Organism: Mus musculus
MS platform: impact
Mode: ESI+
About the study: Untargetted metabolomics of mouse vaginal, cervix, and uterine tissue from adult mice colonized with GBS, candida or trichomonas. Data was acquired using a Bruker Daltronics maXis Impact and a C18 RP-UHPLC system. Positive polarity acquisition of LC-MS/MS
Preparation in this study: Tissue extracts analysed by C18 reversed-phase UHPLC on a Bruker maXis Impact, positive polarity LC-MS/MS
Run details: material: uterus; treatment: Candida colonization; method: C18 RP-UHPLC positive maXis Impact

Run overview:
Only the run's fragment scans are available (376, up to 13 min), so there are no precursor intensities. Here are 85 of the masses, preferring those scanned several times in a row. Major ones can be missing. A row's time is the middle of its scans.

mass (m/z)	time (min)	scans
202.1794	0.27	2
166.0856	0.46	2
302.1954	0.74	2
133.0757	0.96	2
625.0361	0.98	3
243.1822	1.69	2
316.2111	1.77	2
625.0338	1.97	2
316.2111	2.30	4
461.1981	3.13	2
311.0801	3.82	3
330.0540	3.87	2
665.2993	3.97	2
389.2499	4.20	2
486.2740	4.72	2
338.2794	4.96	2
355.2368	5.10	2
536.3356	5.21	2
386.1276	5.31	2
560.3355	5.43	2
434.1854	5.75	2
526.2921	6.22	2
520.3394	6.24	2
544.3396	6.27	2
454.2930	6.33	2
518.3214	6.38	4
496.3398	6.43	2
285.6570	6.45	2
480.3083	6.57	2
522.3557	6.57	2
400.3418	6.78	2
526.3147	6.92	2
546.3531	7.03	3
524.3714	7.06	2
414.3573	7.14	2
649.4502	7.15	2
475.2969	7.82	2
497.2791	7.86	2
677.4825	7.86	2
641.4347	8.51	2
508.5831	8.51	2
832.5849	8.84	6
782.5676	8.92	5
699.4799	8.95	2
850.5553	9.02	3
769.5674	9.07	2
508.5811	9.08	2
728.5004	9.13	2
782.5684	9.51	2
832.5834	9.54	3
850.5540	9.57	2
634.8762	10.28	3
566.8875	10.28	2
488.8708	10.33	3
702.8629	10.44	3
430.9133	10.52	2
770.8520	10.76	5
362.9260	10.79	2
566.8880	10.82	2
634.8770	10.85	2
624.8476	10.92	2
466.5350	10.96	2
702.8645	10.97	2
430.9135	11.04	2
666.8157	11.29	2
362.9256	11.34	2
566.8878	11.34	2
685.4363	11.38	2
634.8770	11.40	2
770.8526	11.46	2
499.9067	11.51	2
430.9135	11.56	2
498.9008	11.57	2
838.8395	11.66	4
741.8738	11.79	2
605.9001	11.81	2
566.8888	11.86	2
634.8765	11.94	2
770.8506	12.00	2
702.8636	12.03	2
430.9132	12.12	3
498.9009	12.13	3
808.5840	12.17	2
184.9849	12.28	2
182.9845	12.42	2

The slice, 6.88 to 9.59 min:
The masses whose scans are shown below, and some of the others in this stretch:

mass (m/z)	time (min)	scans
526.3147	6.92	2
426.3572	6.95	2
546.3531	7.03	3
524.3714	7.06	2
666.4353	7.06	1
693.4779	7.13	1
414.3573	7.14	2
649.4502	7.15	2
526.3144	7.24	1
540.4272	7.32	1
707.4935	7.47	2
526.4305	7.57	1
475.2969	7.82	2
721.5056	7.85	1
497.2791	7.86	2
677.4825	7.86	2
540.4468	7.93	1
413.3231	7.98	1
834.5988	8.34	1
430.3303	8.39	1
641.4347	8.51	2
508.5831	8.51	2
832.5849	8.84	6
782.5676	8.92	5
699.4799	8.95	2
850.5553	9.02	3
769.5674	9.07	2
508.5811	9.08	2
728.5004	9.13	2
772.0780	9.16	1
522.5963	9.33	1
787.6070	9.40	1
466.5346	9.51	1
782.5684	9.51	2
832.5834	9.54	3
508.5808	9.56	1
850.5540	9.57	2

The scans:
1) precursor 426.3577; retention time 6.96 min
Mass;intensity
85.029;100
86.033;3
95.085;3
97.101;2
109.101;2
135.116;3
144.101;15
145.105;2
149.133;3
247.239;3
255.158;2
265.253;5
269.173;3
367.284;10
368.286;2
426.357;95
The ion is C25H48NO4+. A better scan would help confirm this.

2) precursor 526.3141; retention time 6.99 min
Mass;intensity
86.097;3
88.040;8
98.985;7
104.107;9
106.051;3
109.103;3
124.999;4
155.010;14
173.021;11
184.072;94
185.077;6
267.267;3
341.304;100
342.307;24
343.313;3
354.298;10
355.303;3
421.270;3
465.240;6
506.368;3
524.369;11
A weak lead: LPS 18:0, C24H48NO9P, [M+H]+. Confidence 0.58.
Peaks:
m/z 88.040 C3H6NO2+
m/z 98.985 H4O4P+
m/z 104.107 C5H14NO+
m/z 155.010 C3H8O5P+
m/z 173.021 C3H10O6P+
m/z 184.072 C5H15NO4P+
m/z 341.304 C21H41O3+

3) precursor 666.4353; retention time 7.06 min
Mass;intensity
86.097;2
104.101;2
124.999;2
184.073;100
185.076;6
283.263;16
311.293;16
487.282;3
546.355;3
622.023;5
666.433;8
A weak lead: PC 25:1;O2, C33H64NO10P, [M+H]+. Confidence 0.78.
Peaks:
m/z 184.073 C5H15NO4P+
m/z 283.263 C18H35O2+
m/z 311.293 C20H39O2+
m/z 666.433 C33H65NO10P+ precursor

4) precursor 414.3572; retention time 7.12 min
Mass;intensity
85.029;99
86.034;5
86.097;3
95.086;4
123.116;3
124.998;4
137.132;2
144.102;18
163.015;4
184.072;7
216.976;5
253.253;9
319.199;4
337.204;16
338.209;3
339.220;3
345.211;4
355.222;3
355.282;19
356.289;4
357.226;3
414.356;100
CAR 17:0, C24H47NO4, [M+H]+; acylcarnitine by its class-specific fragments.
Peaks:
m/z 95.086 C7H11+
m/z 144.102 C7H14NO2+
m/z 253.253 C17H33O+
m/z 355.282 C21H39O4+ loss of C3H9N
m/z 414.356 C24H48NO4+ precursor

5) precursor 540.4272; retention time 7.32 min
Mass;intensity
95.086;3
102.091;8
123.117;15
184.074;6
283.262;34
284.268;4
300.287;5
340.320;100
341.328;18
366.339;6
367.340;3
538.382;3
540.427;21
Ion C31H58NO6+, likely [M+H]+ of C31H57NO6; structure open. Confidence 0.81. Class: Fatty Acyls.
Possible structures for C31H57NO6 [M+H]+ (probability):
CCCCCCCCCCCCCCCC(=O)OCCN1C(C)(C)CC(OC(=O)CCC(=O)O)CC1(C)C (in silico), p=0.23
none of these, p=0.77
Peaks:
m/z 102.091 C5H12NO+
m/z 123.117 C9H15+
m/z 283.262 C18H35O2+
m/z 340.320 C21H42NO2+
m/z 540.427 C31H58NO6+ precursor

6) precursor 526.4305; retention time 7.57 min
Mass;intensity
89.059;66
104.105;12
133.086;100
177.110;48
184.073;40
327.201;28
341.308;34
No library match. No confident formula. Small ions: 133.086 C6H13O3+, 89.059 C4H9O2+. Possible markers: 133.086 (polyethylene glycol unit), 89.059 (polyethylene glycol unit).

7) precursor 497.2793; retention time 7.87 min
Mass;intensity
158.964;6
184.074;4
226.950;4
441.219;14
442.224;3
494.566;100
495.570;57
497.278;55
Ion formula probably C32H37N2O3+. A better scan would help confirm this. Much of the strong signal is not assigned to this ion.

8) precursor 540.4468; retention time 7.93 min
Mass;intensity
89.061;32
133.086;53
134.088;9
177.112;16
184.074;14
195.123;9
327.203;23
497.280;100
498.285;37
Ion formula probably C28H62NO8+.

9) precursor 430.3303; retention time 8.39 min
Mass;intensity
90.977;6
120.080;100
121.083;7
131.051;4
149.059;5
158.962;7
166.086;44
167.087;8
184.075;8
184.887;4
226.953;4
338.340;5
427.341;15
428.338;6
Ion C27H44NO3+, likely [M+H]+ of C27H43NO3; structure open. A better scan would help confirm this. Confidence 0.77.
Peaks:
m/z 120.080 C8H10N+
m/z 149.059 C9H9O2+
m/z 166.086 C9H12NO2+
m/z 184.075 C12H10NO+

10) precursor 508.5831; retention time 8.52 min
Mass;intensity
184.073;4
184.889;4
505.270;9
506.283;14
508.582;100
Ion formula probably C35H74N+. A better scan would help confirm this.

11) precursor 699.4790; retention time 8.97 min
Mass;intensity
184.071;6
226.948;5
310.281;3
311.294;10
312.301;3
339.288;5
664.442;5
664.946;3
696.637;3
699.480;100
Ion formula probably C38H69NO8P+. What was isolated is the M+1 isotope of that ion.

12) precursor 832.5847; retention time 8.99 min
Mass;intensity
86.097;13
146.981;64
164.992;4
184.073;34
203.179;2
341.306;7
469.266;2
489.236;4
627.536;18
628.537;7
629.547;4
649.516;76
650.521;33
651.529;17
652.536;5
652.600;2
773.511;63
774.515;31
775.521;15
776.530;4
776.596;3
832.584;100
Ion formula probably C46H84NNaO8P+. Confidence 0.61. Class: Glycerophospholipids.
Peaks:
m/z 146.981 C2H5NaO4P+
m/z 164.992 C2H7NaO5P+
m/z 341.306 C21H41O3+
m/z 489.236 C25H39NaO6P+
m/z 627.536 C41H71O4+
m/z 773.511 C43H75NaO8P+ loss of C3H9N
m/z 775.521 C43H77NaO8P+ loss of C3H7N
m/z 832.584 C46H84NNaO8P+ precursor

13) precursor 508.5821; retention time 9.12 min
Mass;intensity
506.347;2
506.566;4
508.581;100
The ion is C35H74N+.

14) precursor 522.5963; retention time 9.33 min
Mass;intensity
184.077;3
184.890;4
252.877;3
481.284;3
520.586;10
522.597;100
Reads as inorganic or metal-containing ion. Confidence 0.80.

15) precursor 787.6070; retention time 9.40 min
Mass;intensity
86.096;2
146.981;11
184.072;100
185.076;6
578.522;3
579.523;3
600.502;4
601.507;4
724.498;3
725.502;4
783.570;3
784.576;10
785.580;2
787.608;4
Ion formula probably C44H85NO8P+. What was isolated is the M+1 isotope of that ion. Confidence 0.84.

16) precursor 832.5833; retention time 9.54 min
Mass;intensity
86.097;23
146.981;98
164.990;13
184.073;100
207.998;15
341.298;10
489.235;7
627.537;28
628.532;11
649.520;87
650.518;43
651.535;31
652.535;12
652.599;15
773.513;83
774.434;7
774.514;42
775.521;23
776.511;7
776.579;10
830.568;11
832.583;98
Ion formula probably C46H84NNaO8P+. Confidence 0.61. Class: Glycerophospholipids.
Peaks:
m/z 86.097 C5H12N+
m/z 146.981 C2H5NaO4P+
m/z 207.998 C3H8NNaO6P+
m/z 489.235 C25H39NaO6P+
m/z 649.520 C43H69O4+
m/z 651.535 C43H71O4+
m/z 775.521 C43H77NaO8P+ loss of C3H7N
m/z 832.583 C46H84NNaO8P+ precursor

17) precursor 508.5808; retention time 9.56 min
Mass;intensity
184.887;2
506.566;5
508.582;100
Ion formula probably C35H74N+.

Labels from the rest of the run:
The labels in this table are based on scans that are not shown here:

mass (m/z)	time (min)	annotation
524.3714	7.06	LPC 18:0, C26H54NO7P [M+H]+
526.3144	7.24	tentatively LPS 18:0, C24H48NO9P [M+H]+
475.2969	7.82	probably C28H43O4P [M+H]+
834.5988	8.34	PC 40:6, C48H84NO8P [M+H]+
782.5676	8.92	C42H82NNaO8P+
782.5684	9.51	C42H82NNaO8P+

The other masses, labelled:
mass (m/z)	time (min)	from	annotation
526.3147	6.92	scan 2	tentatively LPS 18:0, C24H48NO9P [M+H]+
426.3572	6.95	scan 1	probably C25H48NO4+
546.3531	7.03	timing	probably [M+Na]+ of the molecule that gives 524.3714 (LPC 18:0)
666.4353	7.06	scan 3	tentatively PC 25:1;O2, C33H64NO10P [M+H]+
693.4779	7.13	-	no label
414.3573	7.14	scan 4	CAR 17:0, C24H47NO4 [M+H]+
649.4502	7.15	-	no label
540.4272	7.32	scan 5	probably C31H57NO6 [M+H]+
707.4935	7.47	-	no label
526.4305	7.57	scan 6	no label
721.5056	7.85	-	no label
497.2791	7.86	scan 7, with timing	tentatively C32H37N2O3+ (the spectrum may be mixed), though it may just be [M+Na]+ of the molecule that gives 475.2969 (C28H43O4P)
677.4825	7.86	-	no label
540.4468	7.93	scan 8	tentatively C28H62NO8+
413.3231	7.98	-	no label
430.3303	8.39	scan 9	probably C27H43NO3 [M+H]+
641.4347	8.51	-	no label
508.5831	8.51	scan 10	tentatively C35H74N+
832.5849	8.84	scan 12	tentatively C46H84NNaO8P+
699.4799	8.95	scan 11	perhaps an isotope peak of C38H69NO8P+
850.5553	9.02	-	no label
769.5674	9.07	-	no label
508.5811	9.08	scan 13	probably C35H74N+
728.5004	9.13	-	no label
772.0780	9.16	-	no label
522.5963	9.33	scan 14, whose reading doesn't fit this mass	no label
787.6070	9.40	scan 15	perhaps an isotope peak of C44H85NO8P+
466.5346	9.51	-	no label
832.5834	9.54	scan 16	tentatively C46H84NNaO8P+
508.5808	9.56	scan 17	tentatively C35H74N+
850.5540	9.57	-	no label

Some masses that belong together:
- At 7.06 min, 2 masses probably come from one molecule, LPC 18:0 (C26H54NO7P): 524.3714 [M+H]+ and 546.3531 [M+Na]+.